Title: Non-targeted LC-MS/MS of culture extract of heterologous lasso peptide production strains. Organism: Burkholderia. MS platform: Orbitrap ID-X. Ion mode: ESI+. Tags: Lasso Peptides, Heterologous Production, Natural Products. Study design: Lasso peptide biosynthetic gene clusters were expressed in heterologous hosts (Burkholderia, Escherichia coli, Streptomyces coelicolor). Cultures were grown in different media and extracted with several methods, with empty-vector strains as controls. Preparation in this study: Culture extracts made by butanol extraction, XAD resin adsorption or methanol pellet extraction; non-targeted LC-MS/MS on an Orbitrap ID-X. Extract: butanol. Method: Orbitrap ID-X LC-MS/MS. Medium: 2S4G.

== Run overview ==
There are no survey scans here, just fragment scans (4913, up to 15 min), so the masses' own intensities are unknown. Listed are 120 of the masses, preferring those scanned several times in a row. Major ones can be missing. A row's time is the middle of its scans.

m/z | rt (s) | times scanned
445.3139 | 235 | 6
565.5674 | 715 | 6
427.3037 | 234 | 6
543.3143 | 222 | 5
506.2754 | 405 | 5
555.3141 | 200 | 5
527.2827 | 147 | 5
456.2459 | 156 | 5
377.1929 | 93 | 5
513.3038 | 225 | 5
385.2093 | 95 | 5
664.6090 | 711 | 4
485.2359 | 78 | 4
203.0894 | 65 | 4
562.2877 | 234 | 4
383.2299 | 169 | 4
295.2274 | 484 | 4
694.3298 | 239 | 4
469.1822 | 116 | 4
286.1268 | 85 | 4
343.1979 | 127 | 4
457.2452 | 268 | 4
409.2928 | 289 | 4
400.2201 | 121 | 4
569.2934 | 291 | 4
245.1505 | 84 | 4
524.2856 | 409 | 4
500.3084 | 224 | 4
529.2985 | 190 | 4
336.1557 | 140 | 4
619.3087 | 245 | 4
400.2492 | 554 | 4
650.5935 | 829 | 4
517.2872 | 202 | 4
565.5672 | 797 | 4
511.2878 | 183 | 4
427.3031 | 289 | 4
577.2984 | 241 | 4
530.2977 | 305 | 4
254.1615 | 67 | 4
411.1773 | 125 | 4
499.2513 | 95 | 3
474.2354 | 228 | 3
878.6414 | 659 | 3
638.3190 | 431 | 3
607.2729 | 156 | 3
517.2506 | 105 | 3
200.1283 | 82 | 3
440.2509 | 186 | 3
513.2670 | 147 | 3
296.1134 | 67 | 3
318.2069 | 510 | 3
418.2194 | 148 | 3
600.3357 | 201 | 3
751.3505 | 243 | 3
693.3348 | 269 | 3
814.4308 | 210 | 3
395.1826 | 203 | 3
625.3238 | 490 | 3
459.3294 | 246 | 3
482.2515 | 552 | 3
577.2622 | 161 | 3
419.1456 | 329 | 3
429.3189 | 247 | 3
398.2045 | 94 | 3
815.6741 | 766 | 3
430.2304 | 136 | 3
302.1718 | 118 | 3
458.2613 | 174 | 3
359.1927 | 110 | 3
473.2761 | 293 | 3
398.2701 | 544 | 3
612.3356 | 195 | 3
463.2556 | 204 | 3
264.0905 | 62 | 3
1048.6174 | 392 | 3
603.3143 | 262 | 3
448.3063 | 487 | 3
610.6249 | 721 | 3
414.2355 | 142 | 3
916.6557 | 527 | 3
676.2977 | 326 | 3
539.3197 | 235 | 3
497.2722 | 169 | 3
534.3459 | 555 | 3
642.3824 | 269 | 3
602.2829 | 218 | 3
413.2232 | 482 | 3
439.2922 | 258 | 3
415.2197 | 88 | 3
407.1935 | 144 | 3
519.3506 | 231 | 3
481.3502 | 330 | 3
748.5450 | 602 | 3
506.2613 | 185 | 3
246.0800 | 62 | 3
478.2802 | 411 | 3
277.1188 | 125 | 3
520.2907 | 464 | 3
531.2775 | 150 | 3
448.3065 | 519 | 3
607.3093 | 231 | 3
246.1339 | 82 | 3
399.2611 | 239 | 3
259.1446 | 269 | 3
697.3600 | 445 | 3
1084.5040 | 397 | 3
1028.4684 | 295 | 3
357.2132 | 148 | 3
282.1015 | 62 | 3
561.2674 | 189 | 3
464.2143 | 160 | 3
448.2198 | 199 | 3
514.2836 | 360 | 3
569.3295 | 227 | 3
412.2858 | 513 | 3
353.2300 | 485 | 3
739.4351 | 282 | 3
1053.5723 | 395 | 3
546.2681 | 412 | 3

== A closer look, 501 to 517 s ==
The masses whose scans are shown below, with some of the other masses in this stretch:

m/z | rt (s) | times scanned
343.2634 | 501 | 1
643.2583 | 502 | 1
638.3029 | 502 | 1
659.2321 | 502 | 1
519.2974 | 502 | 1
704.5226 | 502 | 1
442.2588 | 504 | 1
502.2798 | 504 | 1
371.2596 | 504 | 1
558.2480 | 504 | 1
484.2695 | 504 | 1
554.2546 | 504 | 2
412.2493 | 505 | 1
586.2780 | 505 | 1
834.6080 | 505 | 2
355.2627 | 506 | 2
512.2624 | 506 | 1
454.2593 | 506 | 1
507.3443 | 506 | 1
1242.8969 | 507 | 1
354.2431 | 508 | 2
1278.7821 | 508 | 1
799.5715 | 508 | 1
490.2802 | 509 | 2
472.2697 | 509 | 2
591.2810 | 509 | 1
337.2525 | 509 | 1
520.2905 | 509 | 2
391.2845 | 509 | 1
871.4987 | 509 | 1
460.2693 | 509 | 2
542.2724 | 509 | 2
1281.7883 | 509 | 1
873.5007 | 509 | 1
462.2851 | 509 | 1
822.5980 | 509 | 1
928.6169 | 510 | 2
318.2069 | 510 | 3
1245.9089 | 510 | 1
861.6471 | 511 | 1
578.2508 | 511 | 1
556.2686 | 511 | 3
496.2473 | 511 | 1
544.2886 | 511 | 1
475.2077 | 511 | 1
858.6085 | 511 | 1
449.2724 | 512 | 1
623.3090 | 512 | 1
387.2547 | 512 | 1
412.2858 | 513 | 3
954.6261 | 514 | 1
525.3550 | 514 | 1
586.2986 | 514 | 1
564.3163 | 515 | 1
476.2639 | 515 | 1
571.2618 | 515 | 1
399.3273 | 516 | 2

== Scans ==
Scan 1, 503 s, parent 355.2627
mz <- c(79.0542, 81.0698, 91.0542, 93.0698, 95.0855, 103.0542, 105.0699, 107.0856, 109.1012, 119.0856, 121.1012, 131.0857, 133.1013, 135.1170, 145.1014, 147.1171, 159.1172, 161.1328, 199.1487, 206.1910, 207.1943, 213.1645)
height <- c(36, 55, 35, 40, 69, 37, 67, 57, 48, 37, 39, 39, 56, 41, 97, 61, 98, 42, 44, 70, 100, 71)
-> Likely formula C24H38O4 ([M+H-2H2O]+, ion C24H35O2+). (p = 0.96). Likely class: Steroids and steroid derivatives.
Peak formulas, by exact mass: 213.1645 C16H21+; 199.1487 C15H19+; 161.1328 C12H17+; 159.1172 C12H15+; 147.1171 C11H15+; 145.1014 C11H13+; 135.1170 C10H15+; 133.1013 C10H13+; 131.0857 C10H11+; 121.1012 C9H13+; 119.0856 C9H11+; 109.1012 C8H13+; 107.0856 C8H11+; 105.0699 C8H9+; 103.0542 C8H7+; 95.0855 C7H11+; 93.0698 C7H9+; 91.0542 C7H7+; 81.0698 C6H9+; 79.0542 C6H7+

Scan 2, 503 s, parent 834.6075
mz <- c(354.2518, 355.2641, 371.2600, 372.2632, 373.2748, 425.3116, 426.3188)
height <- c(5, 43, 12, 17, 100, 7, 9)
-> Composition C48H84NO10+; not identified further. (p = 0.95).
Peak formulas, by exact mass: 425.3116 C21H45O8+; 373.2748 C24H37O3+; 371.2600 C27H33N+•; 355.2641 C24H35O2+

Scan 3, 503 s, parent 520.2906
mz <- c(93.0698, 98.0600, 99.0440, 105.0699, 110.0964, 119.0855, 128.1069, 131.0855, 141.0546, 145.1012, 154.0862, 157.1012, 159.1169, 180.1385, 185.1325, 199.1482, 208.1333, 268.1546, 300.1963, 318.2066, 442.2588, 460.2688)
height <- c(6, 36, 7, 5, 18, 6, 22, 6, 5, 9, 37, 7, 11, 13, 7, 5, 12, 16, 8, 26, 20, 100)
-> Likely formula C28H41NO8 ([M+H]+, ion C28H42NO8+). (p = 0.88).
Peak formulas, by exact mass: 460.2688 C26H38NO6+; 442.2588 C26H36NO5+; 318.2066 C19H28NO3+; 300.1963 C19H26NO2+; 268.1546 C14H22NO4+; 208.1333 C12H18NO2+; 199.1482 C15H19+; 185.1325 C14H17+; 180.1385 C11H18NO+; 159.1169 C12H15+; 157.1012 C12H13+; 154.0862 C8H12NO2+; 145.1012 C11H13+; 141.0546 C7H9O3+; 131.0855 C10H11+; 128.1069 C7H14NO+; 119.0855 C9H11+; 110.0964 C7H12N+; 105.0699 C8H9+; 99.0440 C5H7O2+; 98.0600 C5H8NO+; 93.0698 C7H9+
Structure candidates, most likely first: Thailanstatin D, CC(=O)OC(C)C=CC(=O)NC1CC(C)C(CC=C(C)C=CC2CC3(CO3)CC(CC(=O)O)O2)OC1C as [M+H]+ 20%; CC(=O)OC(C)C=CC(=O)NC1CC(C)C(CC=C(C)C=CC2OC(CC(=O)O)CC(CO)C2O)OC1C as [M+H-H2O]+ 4%; CC(=O)OC(C)C=CC(=O)NC1CC(C)C(CC=C(C)C=CC2OC(CC=O)CC3(CO3)C2O)OC1C as [M+H]+ 4%; not listed 72%

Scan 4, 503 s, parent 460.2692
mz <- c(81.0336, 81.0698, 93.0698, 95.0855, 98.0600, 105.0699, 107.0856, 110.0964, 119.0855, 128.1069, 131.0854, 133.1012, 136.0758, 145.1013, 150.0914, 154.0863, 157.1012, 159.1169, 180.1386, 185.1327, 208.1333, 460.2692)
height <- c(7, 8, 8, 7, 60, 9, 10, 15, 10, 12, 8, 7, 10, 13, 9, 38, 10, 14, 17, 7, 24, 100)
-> Composition C26H38NO6+; not identified further. (p = 1.00).
Peak formulas, by exact mass: 460.2692 C26H38NO6+ precursor; 208.1333 C12H18NO2+; 185.1327 C14H17+; 180.1386 C11H18NO+; 159.1169 C12H15+; 157.1012 C12H13+; 154.0863 C8H12NO2+; 150.0914 C9H12NO+; 145.1013 C11H13+; 136.0758 C8H10NO+; 133.1012 C10H13+; 131.0854 C10H11+; 128.1069 C7H14NO+; 119.0855 C9H11+; 110.0964 C7H12N+; 107.0856 C8H11+; 105.0699 C8H9+; 98.0600 C5H8NO+; 95.0855 C7H11+; 93.0698 C7H9+; 81.0698 C6H9+; 81.0336 C5H5O+

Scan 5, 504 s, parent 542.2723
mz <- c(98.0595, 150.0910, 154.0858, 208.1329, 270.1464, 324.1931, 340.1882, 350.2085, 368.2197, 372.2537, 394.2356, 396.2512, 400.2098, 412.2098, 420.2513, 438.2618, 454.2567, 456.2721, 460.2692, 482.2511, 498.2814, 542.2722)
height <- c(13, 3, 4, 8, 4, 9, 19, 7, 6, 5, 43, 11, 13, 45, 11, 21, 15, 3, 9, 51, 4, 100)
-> Appears at about the same time as scan 3, and together they fit one molecule, C28H41NO8, as [M+H]+ there and [M+Na]+ here. [M+Na]+ of C28H41NO8; a weak lead is Thailanstatin D, CC(=O)OC(C)C=CC(=O)NC1CC(C)C(CC=C(C)C=CC2CC3(CO3)CC(CC(=O)O)O2)OC1C or something close to it. (p = 0.51).
Peak formulas, by exact mass: 542.2722 C28H41NNaO8+ precursor; 498.2814 C27H41NNaO6+; 482.2511 C26H37NNaO6+; 460.2692 C26H38NO6+; 456.2721 C25H39NNaO5+; 454.2567 C25H37NNaO5+; 438.2618 C25H37NNaO4+; 420.2513 C25H35NNaO3+; 412.2098 C22H31NNaO5+; 400.2098 C21H31NNaO5+; 396.2512 C23H35NNaO3+; 394.2356 C23H33NNaO3+; 372.2537 C23H34NO3+; 368.2197 C21H31NNaO3+; 350.2085 C21H29NNaO2+; 340.1882 C19H27NNaO3+; 324.1931 C19H27NNaO2+; 270.1464 C15H21NNaO2+; 208.1329 C12H18NO2+; 154.0858 C8H12NO2+; 150.0910 C9H12NO+; 98.0595 C5H8NO+
Structure candidates for C28H41NO8 [M+Na]+, most likely first: Thailanstatin D, CC(=O)OC(C)C=CC(=O)NC1CC(C)C(CC=C(C)C=CC2CC3(CO3)CC(CC(=O)O)O2)OC1C 28%; Spliceostatin D, C=C1CC(CC(=O)O)OC(C=CC(C)=CCC2OC(C)C(NC(=O)C=CC(C)OC(C)=O)CC2C)C1O 7%; C=C1OC12CC(C)(O)OC(C=CC(C)=CCC1OC(C)C(NC(=O)C=CC(C)OC(C)=O)CC1C)C2O 5%; not listed 60%

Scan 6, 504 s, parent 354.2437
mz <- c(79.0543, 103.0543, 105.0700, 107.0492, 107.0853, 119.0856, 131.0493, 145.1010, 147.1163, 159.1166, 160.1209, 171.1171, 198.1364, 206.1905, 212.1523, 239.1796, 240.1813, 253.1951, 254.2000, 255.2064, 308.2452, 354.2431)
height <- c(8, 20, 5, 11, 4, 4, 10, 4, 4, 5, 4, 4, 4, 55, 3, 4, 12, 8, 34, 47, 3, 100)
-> Low-mass fragments fit 171.1171 C13H15+, 159.1166 C12H15+, 147.1163 C11H15+, 145.1010 C11H13+, 119.0856 C9H11+, 107.0853 C8H11+, 107.0492 C7H7O+, 105.0700 C8H9+, 103.0543 C8H7+, 79.0543 C6H7+.

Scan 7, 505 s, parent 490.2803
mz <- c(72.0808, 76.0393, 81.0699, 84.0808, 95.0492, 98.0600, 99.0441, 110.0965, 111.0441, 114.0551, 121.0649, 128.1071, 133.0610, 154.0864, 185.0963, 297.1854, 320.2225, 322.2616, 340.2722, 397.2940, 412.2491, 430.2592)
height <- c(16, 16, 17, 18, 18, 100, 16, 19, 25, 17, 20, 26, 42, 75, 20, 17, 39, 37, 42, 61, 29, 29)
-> Likely formula C27H39NO7 ([M+H]+, ion C27H40NO7+). (p = 0.75).
Peak formulas, by exact mass: 430.2592 C25H36NO5+; 412.2491 C25H34NO4+; 320.2225 C19H30NO3+; 297.1854 C20H25O2+; 185.0963 C13H13O+; 154.0864 C8H12NO2+; 128.1071 C7H14NO+; 121.0649 C8H9O+; 114.0551 C5H8NO2+; 111.0441 C6H7O2+; 110.0965 C7H12N+; 99.0441 C5H7O2+; 98.0600 C5H8NO+; 95.0492 C6H7O+; 84.0808 C5H10N+; 81.0699 C6H9+; 76.0393 C2H6NO2+; 72.0808 C4H10N+
Structure candidates, most likely first: CC(=O)OC(C)C=CC(=O)NC1CC(C)C(CC=C(C)C=CC2OC(C)(O)CC3(CO3)C2O)OC1C as [M+H-H2O]+ 18%; CC(=O)OC(C)C=CC(=O)NC1CC(C)C(CC=C(C)C=CC2OC(C)=CC3(CO3)C2O)OC1C as [M+H]+ (in silico) 3%; not listed 79%

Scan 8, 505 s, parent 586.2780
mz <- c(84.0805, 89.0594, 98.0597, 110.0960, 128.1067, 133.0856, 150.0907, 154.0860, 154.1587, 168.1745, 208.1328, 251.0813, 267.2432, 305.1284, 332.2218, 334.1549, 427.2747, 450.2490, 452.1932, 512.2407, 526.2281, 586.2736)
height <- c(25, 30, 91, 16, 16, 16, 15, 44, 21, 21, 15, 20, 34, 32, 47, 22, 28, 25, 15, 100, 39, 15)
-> Likely formula C30H45NO8 ([M+K]+, ion C30H45KNO8+). This ion alone may not settle the call. (p = 0.70).
Peak formulas, by exact mass: 586.2736 C30H45KNO8+ precursor; 512.2407 C27H39KNO6+; 450.2490 C24H36NO7+; 427.2747 C29H40K+; 334.1549 C17H27KO4+•; 332.2218 C20H30NO3+; 208.1328 C12H18NO2+; 168.1745 C11H22N+; 154.1587 C10H20N+; 154.0860 C8H12NO2+; 150.0907 C9H12NO+; 128.1067 C7H14NO+; 110.0960 C7H12N+; 98.0597 C5H8NO+; 84.0805 C5H10N+

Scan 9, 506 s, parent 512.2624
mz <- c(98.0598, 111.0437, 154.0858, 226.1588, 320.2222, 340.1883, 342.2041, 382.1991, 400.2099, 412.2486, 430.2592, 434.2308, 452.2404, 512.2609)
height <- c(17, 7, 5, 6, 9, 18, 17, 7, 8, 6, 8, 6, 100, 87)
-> Comes out with scan 7, and the two masses fit one molecule, C27H39NO7, as [M+H]+ there and [M+Na]+ here. [M+Na]+ of C27H39NO7; a weak lead is C=C1CC2(CO2)C(O)C(C=CC(C)=CCC2OC(C)C(NC(=O)C=CC(C)OC(C)=O)CC2C)O1 or something close to it. (p = 0.51).
Peak formulas, by exact mass: 512.2609 C27H39NNaO7+ precursor; 452.2404 C25H35NNaO5+; 434.2308 C25H33NNaO4+; 430.2592 C25H36NO5+; 412.2486 C25H34NO4+; 400.2099 C21H31NNaO5+; 382.1991 C21H29NNaO4+; 342.2041 C19H29NNaO3+; 340.1883 C19H27NNaO3+; 320.2222 C19H30NO3+; 226.1588 C16H20N+; 154.0858 C8H12NO2+; 111.0437 C6H7O2+; 98.0598 C5H8NO+
Structure candidates for C27H39NO7 [M+Na]+, most likely first: C=C1CC2(CO2)C(O)C(C=CC(C)=CCC2OC(C)C(NC(=O)C=CC(C)OC(C)=O)CC2C)O1 38%; CC(=O)OC(C)C=CC(=O)NC1CCC(CC=C(C)C=CC2OC3(CC3)CC3(CO3)C2O)OC1C 8%; not listed 54%

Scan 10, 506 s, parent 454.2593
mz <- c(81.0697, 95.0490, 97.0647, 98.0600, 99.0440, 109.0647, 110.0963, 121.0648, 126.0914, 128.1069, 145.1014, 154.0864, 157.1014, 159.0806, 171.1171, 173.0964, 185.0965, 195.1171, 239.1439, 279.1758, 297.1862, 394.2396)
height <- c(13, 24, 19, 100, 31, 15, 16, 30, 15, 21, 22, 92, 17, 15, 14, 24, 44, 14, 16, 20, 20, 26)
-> Composition C27H36NO5+; not identified further. (p = 0.99).
Peak formulas, by exact mass: 297.1862 C20H25O2+; 239.1439 C17H19O+; 195.1171 C15H15+; 185.0965 C13H13O+; 173.0964 C12H13O+; 171.1171 C13H15+; 159.0806 C11H11O+; 157.1014 C12H13+; 154.0864 C8H12NO2+; 145.1014 C11H13+; 128.1069 C7H14NO+; 126.0914 C7H12NO+; 121.0648 C8H9O+; 110.0963 C7H12N+; 109.0647 C7H9O+; 99.0440 C5H7O2+; 98.0600 C5H8NO+; 97.0647 C6H9O+; 95.0490 C6H7O+; 81.0697 C6H9+

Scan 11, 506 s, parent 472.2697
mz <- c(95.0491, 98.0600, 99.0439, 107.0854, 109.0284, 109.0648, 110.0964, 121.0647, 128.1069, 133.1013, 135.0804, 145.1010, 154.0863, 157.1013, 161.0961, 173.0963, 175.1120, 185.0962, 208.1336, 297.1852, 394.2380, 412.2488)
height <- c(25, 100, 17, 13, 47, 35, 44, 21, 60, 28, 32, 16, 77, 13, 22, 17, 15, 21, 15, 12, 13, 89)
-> Composition C27H38NO6+; not identified further. (p = 1.00).
Peak formulas, by exact mass: 412.2488 C25H34NO4+; 394.2380 C25H32NO3+; 297.1852 C20H25O2+; 208.1336 C12H18NO2+; 185.0962 C13H13O+; 175.1120 C12H15O+; 173.0963 C12H13O+; 161.0961 C11H13O+; 157.1013 C12H13+; 154.0863 C8H12NO2+; 145.1010 C11H13+; 135.0804 C9H11O+; 133.1013 C10H13+; 128.1069 C7H14NO+; 121.0647 C8H9O+; 110.0964 C7H12N+; 109.0648 C7H9O+; 109.0284 C6H5O2+; 107.0854 C8H11+; 99.0439 C5H7O2+; 98.0600 C5H8NO+; 95.0491 C6H7O+
Structure candidates, most likely first: CC(=O)OC(C)C=CC(=O)NC1CC(C)C(CC=C(C)C=CC2OC(C)(O)CC3(CO3)C2O)OC1C as [M+H-2H2O]+ 9%; C=C1CC2(CO2)C(O)C(C=CC(C)=CCC2OC(C)C(NC(=O)C=CC(C)OC(C)=O)CC2C)O1 as [M+H-H2O]+ 8%; not listed 83%

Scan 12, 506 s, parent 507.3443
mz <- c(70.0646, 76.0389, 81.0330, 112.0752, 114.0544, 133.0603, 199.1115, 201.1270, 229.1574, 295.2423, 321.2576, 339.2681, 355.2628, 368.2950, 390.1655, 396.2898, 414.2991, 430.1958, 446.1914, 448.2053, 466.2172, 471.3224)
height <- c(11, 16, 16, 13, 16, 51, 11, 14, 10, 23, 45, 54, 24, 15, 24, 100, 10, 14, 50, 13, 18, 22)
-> Likely formula C28H46N2O6 ([M+H]+, ion C28H47N2O6+). (p = 0.95). Likely class: Steroids and steroid derivatives.
Peak formulas, by exact mass: 471.3224 C28H43N2O4+; 414.2991 C26H40NO3+; 396.2898 C26H38NO2+; 368.2950 C25H38NO+; 355.2628 C24H35O2+; 339.2681 C24H35O+; 295.2423 C22H31+; 201.1270 C14H17O+; 199.1115 C14H15O+; 133.0603 C4H9N2O3+; 114.0544 C5H8NO2+; 112.0752 C6H10NO+; 81.0330 C5H5O+; 76.0389 C2H6NO2+; 70.0646 C4H8N+

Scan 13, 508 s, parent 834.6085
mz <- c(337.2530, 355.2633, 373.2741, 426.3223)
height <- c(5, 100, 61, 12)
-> Composition C48H84NO10+; not identified further. (p = 0.95).
Peak formulas, by exact mass: 426.3223 C24H44NO5+; 373.2741 C24H37O3+; 355.2633 C24H35O2+; 337.2530 C24H33O+

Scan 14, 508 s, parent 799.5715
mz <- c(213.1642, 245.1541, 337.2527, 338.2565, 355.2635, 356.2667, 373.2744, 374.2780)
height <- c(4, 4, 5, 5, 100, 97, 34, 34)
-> Best ion formula, uncertain: C48H79O9+. This ion alone may not settle the call. (p = 0.73).
Peak formulas, by exact mass: 373.2744 C24H37O3+; 355.2635 C24H35O2+; 337.2527 C24H33O+; 245.1541 C16H21O2+; 213.1642 C16H21+

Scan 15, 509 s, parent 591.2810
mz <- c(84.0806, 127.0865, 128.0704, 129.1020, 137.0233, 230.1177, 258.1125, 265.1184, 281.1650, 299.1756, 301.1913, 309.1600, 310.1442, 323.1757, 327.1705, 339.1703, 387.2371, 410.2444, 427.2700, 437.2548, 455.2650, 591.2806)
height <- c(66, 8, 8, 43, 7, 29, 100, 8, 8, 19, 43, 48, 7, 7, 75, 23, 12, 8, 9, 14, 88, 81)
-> Low-mass fragments fit 129.1020 C6H13N2O+, 128.0704 C6H10NO2+, 127.0865 C6H11N2O+, 84.0806 C5H10N+. Often a marker: 84.0806 (lysine or pipecolate immonium); isomers are possible. Tentative formulas, best first: C32H39N4O7+, score 0.11.

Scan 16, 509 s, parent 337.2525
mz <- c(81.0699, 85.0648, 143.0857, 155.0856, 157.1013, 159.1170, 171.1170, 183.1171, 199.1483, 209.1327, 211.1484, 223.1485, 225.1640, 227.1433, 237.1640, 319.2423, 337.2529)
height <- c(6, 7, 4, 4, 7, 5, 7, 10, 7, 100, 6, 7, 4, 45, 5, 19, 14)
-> Best ion formula, uncertain: C24H33O+. Possibly formed in the source. (p = 0.84).
Peak formulas, by exact mass: 337.2529 C24H33O+ precursor; 319.2423 C24H31+; 237.1640 C18H21+; 227.1433 C16H19O+; 225.1640 C17H21+; 223.1485 C17H19+; 211.1484 C16H19+; 209.1327 C16H17+; 199.1483 C15H19+; 183.1171 C14H15+; 171.1170 C13H15+; 159.1170 C12H15+; 157.1013 C12H13+; 155.0856 C12H11+; 143.0857 C11H11+; 85.0648 C5H9O+; 81.0699 C6H9+

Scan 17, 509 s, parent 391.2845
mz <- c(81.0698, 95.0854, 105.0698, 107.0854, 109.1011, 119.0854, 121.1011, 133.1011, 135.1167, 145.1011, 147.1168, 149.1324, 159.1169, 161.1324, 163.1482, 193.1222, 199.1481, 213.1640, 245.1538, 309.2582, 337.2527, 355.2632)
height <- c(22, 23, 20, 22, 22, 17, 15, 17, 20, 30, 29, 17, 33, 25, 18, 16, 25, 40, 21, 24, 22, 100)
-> [M+H-H2O]+ of cholic acid (C24H40O5); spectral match. CC(CCC(=O)O)C1CCC2C3C(O)CC4CC(O)CCC4(C)C3CC(O)C12C.
Peak formulas, by exact mass: 355.2632 C24H35O2+; 337.2527 C24H33O+; 309.2582 C23H33+; 245.1538 C16H21O2+; 213.1640 C16H21+; 199.1481 C15H19+; 193.1222 C12H17O2+; 161.1324 C12H17+; 159.1169 C12H15+; 149.1324 C11H17+; 147.1168 C11H15+; 145.1011 C11H13+; 135.1167 C10H15+; 133.1011 C10H13+; 121.1011 C9H13+; 119.0854 C9H11+; 109.1011 C8H13+; 107.0854 C8H11+; 105.0698 C8H9+; 95.0854 C7H11+

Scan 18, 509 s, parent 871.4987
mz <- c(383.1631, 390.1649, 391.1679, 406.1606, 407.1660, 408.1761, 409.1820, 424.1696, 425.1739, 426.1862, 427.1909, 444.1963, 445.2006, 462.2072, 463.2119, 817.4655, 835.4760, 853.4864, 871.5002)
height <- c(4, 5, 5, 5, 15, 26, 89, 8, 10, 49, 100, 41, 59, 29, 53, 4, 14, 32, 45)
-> Neutral losses: H2O to 853.4864, 2 H2O to 835.4760.

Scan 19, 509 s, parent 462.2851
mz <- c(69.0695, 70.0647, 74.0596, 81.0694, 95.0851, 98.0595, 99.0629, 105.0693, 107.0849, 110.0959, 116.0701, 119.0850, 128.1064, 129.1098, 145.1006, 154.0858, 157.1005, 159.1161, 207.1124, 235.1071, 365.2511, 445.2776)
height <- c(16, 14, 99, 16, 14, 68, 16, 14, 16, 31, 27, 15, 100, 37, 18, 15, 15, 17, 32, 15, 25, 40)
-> Likely formula C26H39NO6 ([M+H]+, ion C26H40NO6+). (p = 0.74).
Peak formulas, by exact mass: 159.1161 C12H15+; 157.1005 C12H13+; 154.0858 C8H12NO2+; 145.1006 C11H13+; 128.1064 C7H14NO+; 119.0850 C9H11+; 116.0701 C5H10NO2+; 110.0959 C7H12N+; 107.0849 C8H11+; 105.0693 C8H9+; 98.0595 C5H8NO+; 95.0851 C7H11+; 81.0694 C6H9+; 74.0596 C3H8NO+; 70.0647 C4H8N+; 69.0695 C5H9+
Structure candidates for C26H39NO6 [M+H]+, most likely first: CC(=O)OC(C)C=CC(=O)NC1CC(C)C(CC=C(C)C=CC2CC3(CCO2)CO3)OC1C 8%; CC(C=CC1CC2(CO2)CC(CC=O)O1)=CCC1OC(C)C(NC(=O)C=CC(C)O)CC1C 5%; not listed 87%

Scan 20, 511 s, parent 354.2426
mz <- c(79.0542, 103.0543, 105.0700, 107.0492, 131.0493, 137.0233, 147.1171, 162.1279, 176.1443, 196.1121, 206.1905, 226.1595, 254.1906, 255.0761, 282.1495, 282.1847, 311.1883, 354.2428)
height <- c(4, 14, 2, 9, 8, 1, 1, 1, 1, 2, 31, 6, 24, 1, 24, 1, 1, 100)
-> Best ion formula, uncertain: C23H32NO2+. This scan alone may not settle the call. (p = 0.88).
Peak formulas, by exact mass: 354.2428 C23H32NO2+ precursor; 282.1847 C19H24NO+; 282.1495 C18H20NO2+; 254.1906 C18H24N+; 226.1595 C16H20N+; 206.1905 C14H24N+; 196.1121 C14H14N+; 176.1443 C12H18N+; 162.1279 C11H16N+; 147.1171 C11H15+; 131.0493 C9H7O+; 107.0492 C7H7O+; 105.0700 C8H9+; 103.0543 C8H7+; 79.0542 C6H7+

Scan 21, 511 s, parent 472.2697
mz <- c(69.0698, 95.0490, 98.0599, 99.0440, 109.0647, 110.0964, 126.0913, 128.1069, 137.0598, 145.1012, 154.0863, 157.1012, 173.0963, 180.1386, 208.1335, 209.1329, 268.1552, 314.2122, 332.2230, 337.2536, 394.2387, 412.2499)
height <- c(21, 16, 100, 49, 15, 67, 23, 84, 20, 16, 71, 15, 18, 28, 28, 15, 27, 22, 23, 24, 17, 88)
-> Composition C27H38NO6+; not identified further. (p = 1.00).
Peak formulas, by exact mass: 412.2499 C25H34NO4+; 394.2387 C25H32NO3+; 337.2536 C24H33O+; 332.2230 C20H30NO3+; 314.2122 C20H28NO2+; 268.1552 C14H22NO4+; 209.1329 C16H17+; 208.1335 C12H18NO2+; 180.1386 C11H18NO+; 173.0963 C12H13O+; 157.1012 C12H13+; 154.0863 C8H12NO2+; 145.1012 C11H13+; 137.0598 C8H9O2+; 128.1069 C7H14NO+; 126.0913 C7H12NO+; 110.0964 C7H12N+; 109.0647 C7H9O+; 99.0440 C5H7O2+; 98.0599 C5H8NO+; 95.0490 C6H7O+; 69.0698 C5H9+

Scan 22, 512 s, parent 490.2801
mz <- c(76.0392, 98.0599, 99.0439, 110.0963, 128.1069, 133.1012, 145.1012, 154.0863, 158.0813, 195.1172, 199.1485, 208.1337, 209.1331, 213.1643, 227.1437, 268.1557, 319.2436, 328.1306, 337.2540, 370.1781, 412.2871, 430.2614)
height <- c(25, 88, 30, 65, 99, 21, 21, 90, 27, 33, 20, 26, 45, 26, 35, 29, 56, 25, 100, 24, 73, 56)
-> Appears at about the same time as scan 9, and together they fit one molecule, C27H39NO7, as [M+Na]+ there and [M+H]+ here. Going by this scan only: Likely CC(=O)OC(C)C=CC(=O)NC1CC(C)C(CC=C(C)C=CC2OC(C)(O)CC3(CO3)C2O)OC1C or a close isomer (C27H41NO8, [M+H-H2O]+). (p = 0.82).
Peak formulas, by exact mass: 370.1781 C22H26O5+•; 337.2540 C24H33O+; 328.1306 C19H20O5+•; 227.1437 C16H19O+; 213.1643 C16H21+; 209.1331 C16H17+; 208.1337 C12H18NO2+; 199.1485 C15H19+; 195.1172 C15H15+; 158.0813 C7H12NO3+; 154.0863 C8H12NO2+; 145.1012 C11H13+; 133.1012 C10H13+; 128.1069 C7H14NO+; 110.0963 C7H12N+; 99.0439 C5H7O2+; 98.0599 C5H8NO+; 76.0392 C2H6NO2+
Structure candidates, most likely first: CC(=O)OC(C)C=CC(=O)NC1CC(C)C(CC=C(C)C=CC2OC(C)(O)CC3(CO3)C2O)OC1C as [M+H-H2O]+ 48%; C=C1CC2(CO2)C(O)C(C=CC(C)=CCC2OC(C)C(NC(=O)C=CC(C)OC(C)=O)CC2C)O1 as [M+H]+ 7%; COC1CC2(CO2)C(O)C(C=CC(C)=CCC2OC(C)C(NC(=O)C=CC(C)OC(C)=O)CC2C)O1 as [M+H-H2O]+ 6%; CC(=O)OC(C)C=CC(=O)NC1CCC(CC=C(C)C=CC2OC3(CC3)CC3(CO3)C2O)OC1C as [M+H]+ 4%; COC(C)C=CC(=O)NC1CC(C)C(CC=C(C)C=CC2OC(CC(=O)O)CC3(CO3)C2O)OC1C as [M+H-H2O]+ 4%; not listed 31%

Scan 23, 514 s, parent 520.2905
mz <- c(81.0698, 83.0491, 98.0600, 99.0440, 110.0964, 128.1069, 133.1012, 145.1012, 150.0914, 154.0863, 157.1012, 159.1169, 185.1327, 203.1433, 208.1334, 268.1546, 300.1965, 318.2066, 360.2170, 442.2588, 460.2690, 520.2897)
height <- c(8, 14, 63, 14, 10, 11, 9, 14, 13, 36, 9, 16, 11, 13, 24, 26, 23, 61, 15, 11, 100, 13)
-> Elutes with scan 5, and the two masses fit one molecule, C28H41NO8, as [M+Na]+ there and [M+H]+ here. That would make the ion C28H42NO8+.
Peak formulas, by exact mass: 520.2897 C28H42NO8+ precursor; 460.2690 C26H38NO6+; 442.2588 C26H36NO5+; 360.2170 C21H30NO4+; 318.2066 C19H28NO3+; 300.1965 C19H26NO2+; 268.1546 C14H22NO4+; 208.1334 C12H18NO2+; 203.1433 C14H19O+; 185.1327 C14H17+; 159.1169 C12H15+; 157.1012 C12H13+; 154.0863 C8H12NO2+; 150.0914 C9H12NO+; 145.1012 C11H13+; 133.1012 C10H13+; 128.1069 C7H14NO+; 110.0964 C7H12N+; 99.0440 C5H7O2+; 98.0600 C5H8NO+; 83.0491 C5H7O+; 81.0698 C6H9+

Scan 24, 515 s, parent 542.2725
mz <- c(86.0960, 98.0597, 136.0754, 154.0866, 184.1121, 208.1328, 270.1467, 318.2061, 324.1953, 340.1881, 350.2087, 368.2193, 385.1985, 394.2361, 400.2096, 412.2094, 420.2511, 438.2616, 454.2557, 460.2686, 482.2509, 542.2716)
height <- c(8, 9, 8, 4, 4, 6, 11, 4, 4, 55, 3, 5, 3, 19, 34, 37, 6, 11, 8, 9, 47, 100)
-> Elutes with scan 3, and the two masses fit one molecule, C28H41NO8, as [M+H]+ there and [M+Na]+ here. [M+Na]+ of C28H41NO8; a weak lead is Thailanstatin D, CC(=O)OC(C)C=CC(=O)NC1CC(C)C(CC=C(C)C=CC2CC3(CO3)CC(CC(=O)O)O2)OC1C or something close to it. (p = 0.50).
Peak formulas, by exact mass: 542.2716 C28H41NNaO8+ precursor; 482.2509 C26H37NNaO6+; 454.2557 C25H37NNaO5+; 438.2616 C25H37NNaO4+; 420.2511 C25H35NNaO3+; 412.2094 C22H31NNaO5+; 400.2096 C21H31NNaO5+; 394.2361 C23H33NNaO3+; 385.1985 C21H30NaO5+; 368.2193 C21H31NNaO3+; 350.2087 C21H29NNaO2+; 340.1881 C19H27NNaO3+; 324.1953 C21H26NO2+; 318.2061 C19H28NO3+; 270.1467 C15H21NNaO2+; 208.1328 C12H18NO2+; 184.1121 C13H14N+; 154.0866 C8H12NO2+; 136.0754 C8H10NO+; 98.0597 C5H8NO+; 86.0960 C5H12N+
Structure candidates for C28H41NO8 [M+Na]+, most likely first: Thailanstatin D, CC(=O)OC(C)C=CC(=O)NC1CC(C)C(CC=C(C)C=CC2CC3(CO3)CC(CC(=O)O)O2)OC1C 28%; Spliceostatin D, C=C1CC(CC(=O)O)OC(C=CC(C)=CCC2OC(C)C(NC(=O)C=CC(C)OC(C)=O)CC2C)C1O 7%; C=C1OC12CC(C)(O)OC(C=CC(C)=CCC1OC(C)C(NC(=O)C=CC(C)OC(C)=O)CC1C)C2O 5%; not listed 60%

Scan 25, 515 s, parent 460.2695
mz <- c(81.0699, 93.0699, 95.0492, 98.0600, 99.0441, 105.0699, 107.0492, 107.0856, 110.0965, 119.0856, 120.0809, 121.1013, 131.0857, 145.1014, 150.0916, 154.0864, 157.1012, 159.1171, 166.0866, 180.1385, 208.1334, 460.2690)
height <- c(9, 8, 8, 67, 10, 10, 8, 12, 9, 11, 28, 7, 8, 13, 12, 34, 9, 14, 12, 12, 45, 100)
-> Composition C26H38NO6+; not identified further. (p = 1.00).
Peak formulas, by exact mass: 460.2690 C26H38NO6+ precursor; 208.1334 C12H18NO2+; 180.1385 C11H18NO+; 166.0866 C9H12NO2+; 159.1171 C12H15+; 157.1012 C12H13+; 154.0864 C8H12NO2+; 150.0916 C9H12NO+; 145.1014 C11H13+; 131.0857 C10H11+; 121.1013 C9H13+; 120.0809 C8H10N+; 119.0856 C9H11+; 110.0965 C7H12N+; 107.0856 C8H11+; 107.0492 C7H7O+; 105.0699 C8H9+; 99.0441 C5H7O2+; 98.0600 C5H8NO+; 95.0492 C6H7O+; 93.0699 C7H9+; 81.0699 C6H9+

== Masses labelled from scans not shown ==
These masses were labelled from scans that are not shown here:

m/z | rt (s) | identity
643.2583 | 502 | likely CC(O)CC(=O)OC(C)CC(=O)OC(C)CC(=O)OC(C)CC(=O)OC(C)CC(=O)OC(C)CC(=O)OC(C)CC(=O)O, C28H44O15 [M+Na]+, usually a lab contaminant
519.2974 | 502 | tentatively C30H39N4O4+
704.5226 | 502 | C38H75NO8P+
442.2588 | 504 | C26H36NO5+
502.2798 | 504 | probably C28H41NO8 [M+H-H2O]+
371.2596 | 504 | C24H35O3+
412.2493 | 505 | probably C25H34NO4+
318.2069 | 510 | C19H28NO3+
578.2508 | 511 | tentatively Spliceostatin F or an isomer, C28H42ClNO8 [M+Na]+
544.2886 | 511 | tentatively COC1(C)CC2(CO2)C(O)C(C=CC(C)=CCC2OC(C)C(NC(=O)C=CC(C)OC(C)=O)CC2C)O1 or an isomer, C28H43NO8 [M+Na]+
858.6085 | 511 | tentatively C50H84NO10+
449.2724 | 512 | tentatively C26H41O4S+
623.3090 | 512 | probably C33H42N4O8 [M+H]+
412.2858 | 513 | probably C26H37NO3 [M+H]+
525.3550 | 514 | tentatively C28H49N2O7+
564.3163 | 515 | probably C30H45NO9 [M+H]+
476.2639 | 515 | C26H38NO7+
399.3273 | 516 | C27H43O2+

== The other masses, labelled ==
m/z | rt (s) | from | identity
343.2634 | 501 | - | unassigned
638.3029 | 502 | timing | probably [M+NH4]+ of the molecule that gives 643.2583 (C28H44O15), usually a lab contaminant
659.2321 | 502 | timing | probably [M+K]+ of the molecule that gives 643.2583 (C28H44O15), usually a lab contaminant
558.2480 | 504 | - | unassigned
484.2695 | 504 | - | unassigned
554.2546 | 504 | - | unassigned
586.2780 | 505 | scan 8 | probably C30H45NO8 [M+K]+
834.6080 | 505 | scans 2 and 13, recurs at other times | C48H84NO10+ (perhaps background, or a peak's tail)
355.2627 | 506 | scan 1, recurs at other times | probably C24H38O4 [M+H-2H2O]+ (perhaps background, or a peak's tail)
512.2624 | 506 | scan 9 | tentatively C=C1CC2(CO2)C(O)C(C=CC(C)=CCC2OC(C)C(NC(=O)C=CC(C)OC(C)=O)CC2C)O1 or an isomer, C27H39NO7 [M+Na]+
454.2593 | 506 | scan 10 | C27H36NO5+
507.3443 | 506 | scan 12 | probably C28H46N2O6 [M+H]+
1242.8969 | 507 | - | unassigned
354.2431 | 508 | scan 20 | tentatively C23H32NO2+
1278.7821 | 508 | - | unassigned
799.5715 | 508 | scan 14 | tentatively C48H79O9+
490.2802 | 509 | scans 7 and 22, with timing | likely CC(=O)OC(C)C=CC(=O)NC1CC(C)C(CC=C(C)C=CC2OC(C)(O)CC3(CO3)C2O)OC1C or an isomer, C27H41NO8 [M+H-H2O]+, though it may just be [M+H]+ of the molecule that gives 512.2624 (C27H39NO7)
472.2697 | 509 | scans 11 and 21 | C27H38NO6+
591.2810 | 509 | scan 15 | unassigned
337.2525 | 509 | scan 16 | tentatively C24H33O+
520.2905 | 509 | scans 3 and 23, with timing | probably [M+H]+ of the molecule that gives 542.2724 (tentatively Thailanstatin D or an isomer)
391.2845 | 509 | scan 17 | putatively cholic acid, C24H40O5 [M+H-H2O]+
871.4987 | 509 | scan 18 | unassigned
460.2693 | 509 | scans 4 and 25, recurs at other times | C26H38NO6+ (perhaps background, or a peak's tail)
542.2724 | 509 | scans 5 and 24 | tentatively Thailanstatin D or an isomer, C28H41NO8 [M+Na]+
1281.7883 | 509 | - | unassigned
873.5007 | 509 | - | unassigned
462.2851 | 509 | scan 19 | probably C26H39NO6 [M+H]+
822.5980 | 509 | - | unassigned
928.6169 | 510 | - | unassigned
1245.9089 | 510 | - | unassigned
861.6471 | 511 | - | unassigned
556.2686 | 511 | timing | probably [M+H]+ of the molecule that gives 578.2508 (tentatively Spliceostatin F or an isomer)
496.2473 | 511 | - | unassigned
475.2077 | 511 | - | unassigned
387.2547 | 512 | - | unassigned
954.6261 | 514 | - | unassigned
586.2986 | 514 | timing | probably [M+Na]+ of the molecule that gives 564.3163 (C30H45NO9)
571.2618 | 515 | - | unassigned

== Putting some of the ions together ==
- At 502 s, 3 masses probably come from one molecule, likely CC(O)CC(=O)OC(C)CC(=O)OC(C)CC(=O)OC(C)CC(=O)OC(C)CC(=O)OC(C)CC(=O)OC(C)CC(=O)O (C28H44O15), usually a lab contaminant: 643.2583 [M+Na]+, 638.3029 [M+NH4]+ and 659.2321 [M+K]+.
- At 509 s, 2 masses probably come from one molecule, tentatively Thailanstatin D or an isomer (C28H41NO8): 542.2724 [M+Na]+ and 520.2905 [M+H]+.
- At 511 s, 2 masses probably come from one molecule, tentatively Spliceostatin F or an isomer (C28H42ClNO8): 578.2508 [M+Na]+ and 556.2686 [M+H]+.
- At 515 s, 2 masses probably come from one molecule, C30H45NO9: 564.3163 [M+H]+ and 586.2986 [M+Na]+.